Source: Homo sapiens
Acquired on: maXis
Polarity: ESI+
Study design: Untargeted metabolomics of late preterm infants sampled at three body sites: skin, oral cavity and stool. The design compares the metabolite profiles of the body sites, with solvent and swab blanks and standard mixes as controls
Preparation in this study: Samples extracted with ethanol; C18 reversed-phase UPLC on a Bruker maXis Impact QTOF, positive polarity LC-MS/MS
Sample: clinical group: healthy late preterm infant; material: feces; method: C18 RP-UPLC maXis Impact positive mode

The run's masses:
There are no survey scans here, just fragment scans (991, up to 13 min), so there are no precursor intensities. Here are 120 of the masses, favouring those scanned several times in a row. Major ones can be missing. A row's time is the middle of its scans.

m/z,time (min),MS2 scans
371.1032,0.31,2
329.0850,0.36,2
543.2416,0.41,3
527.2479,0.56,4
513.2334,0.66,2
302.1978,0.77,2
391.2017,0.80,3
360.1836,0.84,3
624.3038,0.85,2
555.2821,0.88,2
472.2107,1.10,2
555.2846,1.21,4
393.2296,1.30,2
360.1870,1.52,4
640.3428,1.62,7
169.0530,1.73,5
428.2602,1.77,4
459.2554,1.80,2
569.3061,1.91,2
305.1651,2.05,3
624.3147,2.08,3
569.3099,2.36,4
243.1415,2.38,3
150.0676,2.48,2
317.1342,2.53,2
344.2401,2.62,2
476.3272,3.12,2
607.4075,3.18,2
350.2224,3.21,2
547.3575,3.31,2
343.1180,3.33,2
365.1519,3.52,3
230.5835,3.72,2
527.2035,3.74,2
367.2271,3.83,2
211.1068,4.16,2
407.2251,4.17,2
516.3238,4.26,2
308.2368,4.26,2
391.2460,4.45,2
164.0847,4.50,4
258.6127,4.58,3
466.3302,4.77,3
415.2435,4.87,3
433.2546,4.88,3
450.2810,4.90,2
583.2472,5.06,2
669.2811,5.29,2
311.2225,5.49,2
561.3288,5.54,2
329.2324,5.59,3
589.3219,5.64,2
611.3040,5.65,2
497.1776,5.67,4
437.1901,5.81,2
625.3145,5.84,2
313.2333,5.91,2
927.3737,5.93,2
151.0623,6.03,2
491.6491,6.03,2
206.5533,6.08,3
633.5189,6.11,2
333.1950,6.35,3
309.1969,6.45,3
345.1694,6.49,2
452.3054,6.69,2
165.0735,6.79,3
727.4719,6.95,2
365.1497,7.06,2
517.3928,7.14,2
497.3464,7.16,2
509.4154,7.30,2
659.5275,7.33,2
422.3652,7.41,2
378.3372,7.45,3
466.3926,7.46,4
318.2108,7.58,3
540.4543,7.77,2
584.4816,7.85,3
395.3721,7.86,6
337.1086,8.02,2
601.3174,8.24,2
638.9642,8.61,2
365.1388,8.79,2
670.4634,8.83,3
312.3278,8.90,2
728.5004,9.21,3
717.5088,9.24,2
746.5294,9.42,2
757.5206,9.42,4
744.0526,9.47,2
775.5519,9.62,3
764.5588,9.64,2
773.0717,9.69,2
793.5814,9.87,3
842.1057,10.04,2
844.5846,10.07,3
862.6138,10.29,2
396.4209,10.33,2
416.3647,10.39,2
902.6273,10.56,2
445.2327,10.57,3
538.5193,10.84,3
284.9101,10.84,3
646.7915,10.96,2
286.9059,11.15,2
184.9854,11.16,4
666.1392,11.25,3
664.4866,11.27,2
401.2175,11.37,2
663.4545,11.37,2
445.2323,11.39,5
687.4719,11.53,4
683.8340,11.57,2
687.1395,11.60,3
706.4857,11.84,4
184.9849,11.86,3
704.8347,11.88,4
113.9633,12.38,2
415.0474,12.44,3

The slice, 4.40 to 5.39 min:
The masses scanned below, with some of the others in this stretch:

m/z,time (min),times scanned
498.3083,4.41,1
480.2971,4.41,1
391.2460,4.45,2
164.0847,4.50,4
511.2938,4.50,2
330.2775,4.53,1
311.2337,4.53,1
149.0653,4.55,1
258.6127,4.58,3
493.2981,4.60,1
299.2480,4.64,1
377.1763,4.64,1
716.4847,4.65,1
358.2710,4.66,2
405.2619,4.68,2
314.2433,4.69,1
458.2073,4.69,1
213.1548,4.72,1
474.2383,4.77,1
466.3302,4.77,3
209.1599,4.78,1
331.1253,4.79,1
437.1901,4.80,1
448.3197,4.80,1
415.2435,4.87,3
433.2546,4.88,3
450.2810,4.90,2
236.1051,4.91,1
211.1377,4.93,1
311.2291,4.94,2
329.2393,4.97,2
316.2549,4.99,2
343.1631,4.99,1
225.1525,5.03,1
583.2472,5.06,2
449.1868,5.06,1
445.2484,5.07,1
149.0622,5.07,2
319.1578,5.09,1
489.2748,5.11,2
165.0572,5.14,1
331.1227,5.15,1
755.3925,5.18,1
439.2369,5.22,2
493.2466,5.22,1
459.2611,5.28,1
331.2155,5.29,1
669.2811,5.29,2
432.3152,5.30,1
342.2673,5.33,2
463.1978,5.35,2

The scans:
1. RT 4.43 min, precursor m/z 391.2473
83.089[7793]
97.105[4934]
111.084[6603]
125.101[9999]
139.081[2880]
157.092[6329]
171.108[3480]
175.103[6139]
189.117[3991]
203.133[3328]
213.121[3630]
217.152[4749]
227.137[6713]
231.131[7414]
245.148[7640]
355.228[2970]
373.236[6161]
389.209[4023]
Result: Tentative composition C21H36NaO5+. This ion alone may not settle the call. Much of the strong signal is not assigned to this ion.

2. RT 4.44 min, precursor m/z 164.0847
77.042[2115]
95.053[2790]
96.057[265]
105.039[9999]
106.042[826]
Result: Candidate ion formulas, none certain: C5H14N3OS+, score 0.30.

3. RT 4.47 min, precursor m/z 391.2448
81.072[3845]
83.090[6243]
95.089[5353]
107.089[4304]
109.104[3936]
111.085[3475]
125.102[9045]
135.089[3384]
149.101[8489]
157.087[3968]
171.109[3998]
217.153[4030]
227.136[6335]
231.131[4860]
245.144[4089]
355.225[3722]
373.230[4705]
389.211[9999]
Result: Tentative composition C21H36NaO5+. This ion alone may not settle the call.

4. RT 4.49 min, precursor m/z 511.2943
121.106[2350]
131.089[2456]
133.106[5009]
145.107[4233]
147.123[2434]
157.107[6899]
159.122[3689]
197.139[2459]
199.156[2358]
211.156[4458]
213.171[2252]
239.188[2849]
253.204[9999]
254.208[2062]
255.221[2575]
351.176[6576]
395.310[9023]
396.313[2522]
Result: Not annotated.

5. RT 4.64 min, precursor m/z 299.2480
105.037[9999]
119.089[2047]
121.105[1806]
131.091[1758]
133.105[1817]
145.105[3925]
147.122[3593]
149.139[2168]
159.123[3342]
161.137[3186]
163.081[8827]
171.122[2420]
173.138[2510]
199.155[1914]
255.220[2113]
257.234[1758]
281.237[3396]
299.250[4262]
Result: Precursor loses H2O to 281.237.

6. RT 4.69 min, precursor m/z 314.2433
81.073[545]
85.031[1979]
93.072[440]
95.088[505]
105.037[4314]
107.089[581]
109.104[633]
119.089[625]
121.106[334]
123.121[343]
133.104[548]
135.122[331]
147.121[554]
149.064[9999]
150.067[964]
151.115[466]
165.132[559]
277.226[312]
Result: Tentative composition C18H33O4+. What was isolated is the M+1 isotope of that ion.

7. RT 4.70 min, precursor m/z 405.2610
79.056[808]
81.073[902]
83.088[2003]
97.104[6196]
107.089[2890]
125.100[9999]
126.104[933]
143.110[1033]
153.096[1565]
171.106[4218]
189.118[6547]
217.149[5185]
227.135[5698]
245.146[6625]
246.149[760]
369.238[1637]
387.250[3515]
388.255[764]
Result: Precursor loses H2O to 387.250, 2 H2O to 369.238.

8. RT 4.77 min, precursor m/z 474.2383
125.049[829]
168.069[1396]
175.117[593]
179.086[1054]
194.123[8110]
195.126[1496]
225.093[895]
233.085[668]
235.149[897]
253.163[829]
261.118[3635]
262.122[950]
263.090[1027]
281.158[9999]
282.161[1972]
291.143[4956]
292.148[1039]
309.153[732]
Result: Unassigned.

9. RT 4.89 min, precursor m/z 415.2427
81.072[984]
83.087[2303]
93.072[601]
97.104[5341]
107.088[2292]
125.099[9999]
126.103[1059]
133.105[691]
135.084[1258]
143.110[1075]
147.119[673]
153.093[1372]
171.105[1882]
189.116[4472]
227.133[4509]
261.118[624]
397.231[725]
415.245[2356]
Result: Tentative composition C23H36NaO5+. This ion alone may not settle the call. Much of the strong signal is not assigned to this ion.

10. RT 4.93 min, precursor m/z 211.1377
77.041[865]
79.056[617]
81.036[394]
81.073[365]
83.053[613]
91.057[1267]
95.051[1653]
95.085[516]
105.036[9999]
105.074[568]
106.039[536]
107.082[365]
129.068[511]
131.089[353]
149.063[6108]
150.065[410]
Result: Unknown.

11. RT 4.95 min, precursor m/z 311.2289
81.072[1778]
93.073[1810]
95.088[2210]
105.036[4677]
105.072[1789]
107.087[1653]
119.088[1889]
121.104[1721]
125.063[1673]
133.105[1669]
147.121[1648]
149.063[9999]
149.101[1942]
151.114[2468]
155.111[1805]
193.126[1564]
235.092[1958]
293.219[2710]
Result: Precursor loses H2O to 293.219. By mass alone: 107.087 C8H11+, 81.072 C6H9+.

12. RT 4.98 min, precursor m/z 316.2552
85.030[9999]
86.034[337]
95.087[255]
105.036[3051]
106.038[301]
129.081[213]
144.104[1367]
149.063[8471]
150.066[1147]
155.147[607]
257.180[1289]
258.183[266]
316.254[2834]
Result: Precursor loses C3H9N to 257.180. By mass alone: 85.030 C4H5O2+.

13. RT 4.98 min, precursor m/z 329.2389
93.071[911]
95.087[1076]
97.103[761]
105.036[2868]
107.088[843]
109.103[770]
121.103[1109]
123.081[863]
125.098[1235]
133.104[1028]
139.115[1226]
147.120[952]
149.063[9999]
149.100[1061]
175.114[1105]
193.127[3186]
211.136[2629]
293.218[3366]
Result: Precursor loses 2 H2O to 293.218. By mass alone: 125.098 C8H13O+, 121.103 C9H13+, 109.103 C8H13+, 95.087 C7H11+, 93.071 C7H9+.

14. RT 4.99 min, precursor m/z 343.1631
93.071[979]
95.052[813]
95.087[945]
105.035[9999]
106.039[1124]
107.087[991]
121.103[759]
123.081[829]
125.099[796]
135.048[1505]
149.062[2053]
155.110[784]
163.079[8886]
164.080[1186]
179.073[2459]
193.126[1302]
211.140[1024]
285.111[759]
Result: By mass alone: 121.103 C9H13+, 107.087 C8H11+, 95.087 C7H11+, 93.071 C7H9+.

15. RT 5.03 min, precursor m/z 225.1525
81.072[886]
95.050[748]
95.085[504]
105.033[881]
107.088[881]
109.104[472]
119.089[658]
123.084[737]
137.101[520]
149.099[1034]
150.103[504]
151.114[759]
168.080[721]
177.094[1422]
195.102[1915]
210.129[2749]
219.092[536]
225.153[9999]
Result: By mass alone: 151.114 C10H15O+, 81.072 C6H9+.

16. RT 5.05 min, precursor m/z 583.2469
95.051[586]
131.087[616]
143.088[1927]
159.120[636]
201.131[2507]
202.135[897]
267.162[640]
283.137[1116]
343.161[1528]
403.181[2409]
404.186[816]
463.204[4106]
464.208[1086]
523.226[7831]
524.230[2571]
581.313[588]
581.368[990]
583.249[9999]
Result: Precursor loses C2H4O2 to 523.226, C6H12O6 to 403.181.

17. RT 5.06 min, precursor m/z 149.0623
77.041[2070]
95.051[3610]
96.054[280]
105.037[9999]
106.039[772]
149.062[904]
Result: Candidate ion formulas, none certain: C6H13O2S+, score 0.27.

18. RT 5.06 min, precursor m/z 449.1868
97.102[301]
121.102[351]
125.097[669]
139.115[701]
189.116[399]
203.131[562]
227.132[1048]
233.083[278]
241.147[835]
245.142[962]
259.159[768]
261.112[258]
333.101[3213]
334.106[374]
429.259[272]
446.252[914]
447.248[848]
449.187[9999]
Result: By mass alone: 121.102 C9H13+, 97.102 C7H13+.

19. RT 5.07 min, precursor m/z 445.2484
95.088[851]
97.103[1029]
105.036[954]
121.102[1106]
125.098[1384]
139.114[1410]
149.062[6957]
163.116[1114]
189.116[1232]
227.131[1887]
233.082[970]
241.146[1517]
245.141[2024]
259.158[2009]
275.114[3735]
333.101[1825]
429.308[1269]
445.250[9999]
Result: By mass alone: 139.114 C9H15O+, 121.102 C9H13+, 97.103 C7H13+.

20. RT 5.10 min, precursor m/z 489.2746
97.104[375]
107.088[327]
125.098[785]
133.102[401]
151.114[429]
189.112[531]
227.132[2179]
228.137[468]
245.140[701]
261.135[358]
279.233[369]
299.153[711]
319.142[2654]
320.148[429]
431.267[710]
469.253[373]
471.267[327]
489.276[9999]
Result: Precursor loses H2O to 471.267. Candidate ion formulas, none certain: C30H37N2O4+, score 0.72. The first would be C30H36N2O4 as [M+H]+. Assuming C30H37N2O4+: assigned ions: 471.267 C30H35N2O3+, 431.267 C28H35N2O2+, 319.142 C20H19N2O2+, 299.153 C21H19N2+, 279.233 C18H31O2+, 189.112 C9H17O4+, 151.114 C10H15O+, 133.102 C10H13+, 125.098 C8H13O+.

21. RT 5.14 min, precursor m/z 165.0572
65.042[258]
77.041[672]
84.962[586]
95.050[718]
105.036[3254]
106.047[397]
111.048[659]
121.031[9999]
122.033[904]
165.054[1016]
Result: Precursor loses C2H4O2 to 105.036. Candidate ion formulas, none certain: C6H13O3S+, score 0.53. The first would be C6H12O3S as [M+H]+. Assuming C6H13O3S+: fragments: 121.031 C4H9O2S+, 105.036 C4H9OS+, 95.050 C6H7O+, 77.041 C3H9S+.

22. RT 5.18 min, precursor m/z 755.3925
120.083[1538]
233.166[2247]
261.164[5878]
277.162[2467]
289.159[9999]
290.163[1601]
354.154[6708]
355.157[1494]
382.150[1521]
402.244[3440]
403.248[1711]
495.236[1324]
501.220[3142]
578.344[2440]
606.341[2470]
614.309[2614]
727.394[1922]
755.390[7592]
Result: Precursor loses CO to 727.394.

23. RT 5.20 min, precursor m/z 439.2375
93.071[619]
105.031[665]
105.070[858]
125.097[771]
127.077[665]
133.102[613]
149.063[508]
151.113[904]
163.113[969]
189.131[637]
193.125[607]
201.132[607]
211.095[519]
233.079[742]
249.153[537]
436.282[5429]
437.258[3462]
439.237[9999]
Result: By mass alone: 127.077 C7H11O2+, 93.071 C7H9+.

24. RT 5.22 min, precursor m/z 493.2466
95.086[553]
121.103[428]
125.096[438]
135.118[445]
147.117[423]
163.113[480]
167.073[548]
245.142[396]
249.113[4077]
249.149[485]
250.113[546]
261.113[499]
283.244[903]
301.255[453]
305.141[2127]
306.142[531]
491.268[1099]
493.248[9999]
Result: Tentative composition C24H38NaO9+. This scan alone may not settle the call.
Assigned peaks: 95.086: C7H11+ | 121.103: C9H13+ | 135.118: C10H15+ | 147.117: C11H15+ | 163.113: C11H15O+ | 261.113: C15H17O4+ | 283.244: C21H31+ | 301.255: C21H33O+ | 305.141: C17H21O5+

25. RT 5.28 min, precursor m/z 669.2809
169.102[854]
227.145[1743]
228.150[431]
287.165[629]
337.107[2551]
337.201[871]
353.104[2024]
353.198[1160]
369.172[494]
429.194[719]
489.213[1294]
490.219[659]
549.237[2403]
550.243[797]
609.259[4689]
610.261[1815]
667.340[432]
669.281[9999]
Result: Tentative composition C30H46NaO15+.
Assigned peaks: 169.102: C13H13+ | 227.145: C16H19O+ | 369.172: C15H29O10+ | 489.213: C24H34NaO9+ | 669.281: C30H46NaO15+ precursor

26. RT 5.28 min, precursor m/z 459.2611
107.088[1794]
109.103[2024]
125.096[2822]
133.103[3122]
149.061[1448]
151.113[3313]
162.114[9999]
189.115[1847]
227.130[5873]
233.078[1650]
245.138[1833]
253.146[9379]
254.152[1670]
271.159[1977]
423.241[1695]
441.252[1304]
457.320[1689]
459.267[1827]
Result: Ion formula C23H39O9+; adduct and structure open. This scan alone may not settle the call.
Assigned peaks: 109.103: C8H13+ | 125.096: C8H13O+ | 133.103: C10H13+ | 149.061: C9H9O2+ | 151.113: C10H15O+ | 227.130: C12H19O4+ | 245.138: C12H21O5+ | 253.146: C14H21O4+ | 423.241: C23H35O7+ | 441.252: C23H37O8+

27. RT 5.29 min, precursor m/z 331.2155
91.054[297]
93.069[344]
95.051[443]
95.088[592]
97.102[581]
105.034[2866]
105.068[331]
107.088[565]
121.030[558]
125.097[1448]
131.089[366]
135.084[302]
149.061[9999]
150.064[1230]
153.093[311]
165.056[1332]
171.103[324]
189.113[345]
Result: By mass alone: 97.102 C7H13+. Candidate ion formulas, none certain: C17H31O6+, score 0.10.

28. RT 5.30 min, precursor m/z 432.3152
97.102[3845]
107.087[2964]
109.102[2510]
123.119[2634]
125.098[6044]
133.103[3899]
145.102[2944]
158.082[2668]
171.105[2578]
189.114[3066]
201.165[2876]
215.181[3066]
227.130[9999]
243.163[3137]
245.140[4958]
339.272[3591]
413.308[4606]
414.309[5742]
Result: [M+H-H2O]+ of C26H43NO5; a weak lead is Glycoursodeoxycholic acid, CC(CCC(=O)NCC(=O)O)C1CCC2C3C(O)CC4CC(O)CCC4(C)C3CCC12C or something close to it. Class: Steroids and steroid derivatives.
Assigned peaks: 97.102: C7H13+ | 107.087: C8H11+ | 109.102: C8H13+ | 123.119: C9H15+ | 125.098: C8H13O+ | 133.103: C10H13+ | 145.102: C11H13+ | 158.082: C7H12NO3+ | 189.114: C9H17O4+ | 201.165: C15H21+ | 215.181: C16H23+ | 227.130: C12H19O4+ | 339.272: C24H35O+

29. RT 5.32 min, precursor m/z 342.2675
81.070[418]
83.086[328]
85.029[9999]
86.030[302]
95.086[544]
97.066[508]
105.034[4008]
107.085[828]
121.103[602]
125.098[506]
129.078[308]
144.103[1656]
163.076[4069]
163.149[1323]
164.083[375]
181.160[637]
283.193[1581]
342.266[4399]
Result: A weak lead: CAR 12:1, C19H36NO4, [M]+.
Assigned peaks: 81.070: C6H9+ | 85.029: C4H5O2+ | 95.086: C7H11+ | 97.066: C6H9O+ | 105.034: C7H5O+ | 107.085: C8H11+ | 121.103: C9H13+ | 125.098: C8H13O+ | 144.103: C7H14NO2+ | 163.076: C10H11O2+ | 163.149: C12H19+ | 181.160: C12H21O+ | 283.193: C16H27O4+ | 342.266: C19H36NO4+ precursor

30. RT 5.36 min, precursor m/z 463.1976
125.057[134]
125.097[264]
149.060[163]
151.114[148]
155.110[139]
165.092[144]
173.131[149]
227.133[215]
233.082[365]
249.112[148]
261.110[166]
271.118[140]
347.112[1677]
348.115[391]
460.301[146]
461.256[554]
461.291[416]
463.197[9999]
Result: Tentative composition C22H32NaO9+. This scan alone may not settle the call.
Assigned peaks: 125.057: C5H10NaO2+ | 125.097: C8H13O+ | 149.060: C9H9O2+ | 165.092: C10H13O2+ | 233.082: C13H13O4+ | 347.112: C16H20NaO7+ | 463.197: C22H32NaO9+ precursor

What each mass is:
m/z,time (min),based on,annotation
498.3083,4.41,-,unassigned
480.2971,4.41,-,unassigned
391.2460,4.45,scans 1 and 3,tentatively C21H36NaO5+ (the spectrum may be mixed)
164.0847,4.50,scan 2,unassigned
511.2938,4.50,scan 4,unassigned
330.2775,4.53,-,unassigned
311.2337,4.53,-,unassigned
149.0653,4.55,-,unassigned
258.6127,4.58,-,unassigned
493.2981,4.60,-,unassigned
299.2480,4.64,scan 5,unassigned
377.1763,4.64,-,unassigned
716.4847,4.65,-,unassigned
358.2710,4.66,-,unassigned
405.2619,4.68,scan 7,unassigned
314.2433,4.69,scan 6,perhaps an isotope peak of C18H33O4+
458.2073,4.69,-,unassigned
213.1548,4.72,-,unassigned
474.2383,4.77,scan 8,unassigned
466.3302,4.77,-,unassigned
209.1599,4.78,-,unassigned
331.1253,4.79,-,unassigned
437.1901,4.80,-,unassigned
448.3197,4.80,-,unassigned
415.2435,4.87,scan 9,tentatively C23H36NaO5+ (the spectrum may be mixed)
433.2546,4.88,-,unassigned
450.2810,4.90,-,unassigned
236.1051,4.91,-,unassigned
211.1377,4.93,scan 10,unassigned
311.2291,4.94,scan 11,unassigned
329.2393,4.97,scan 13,unassigned
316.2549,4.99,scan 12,unassigned
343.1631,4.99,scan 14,unassigned
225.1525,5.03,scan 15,unassigned
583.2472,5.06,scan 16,unassigned
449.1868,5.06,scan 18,unassigned
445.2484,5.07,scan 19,unassigned
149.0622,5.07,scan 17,unassigned
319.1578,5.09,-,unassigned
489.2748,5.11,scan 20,unassigned
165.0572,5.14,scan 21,unassigned
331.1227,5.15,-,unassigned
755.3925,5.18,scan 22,unassigned
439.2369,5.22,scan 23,unassigned
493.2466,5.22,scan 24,tentatively C24H38NaO9+
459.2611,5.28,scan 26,probably C23H39O9+
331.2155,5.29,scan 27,unassigned
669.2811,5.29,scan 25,tentatively C30H46NaO15+
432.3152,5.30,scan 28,"tentatively Glycoursodeoxycholic acid or an isomer, C26H43NO5 [M+H-H2O]+"
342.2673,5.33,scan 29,"tentatively CAR 12:1, C19H36NO4 [M]+"
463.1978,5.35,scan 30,tentatively C22H32NaO9+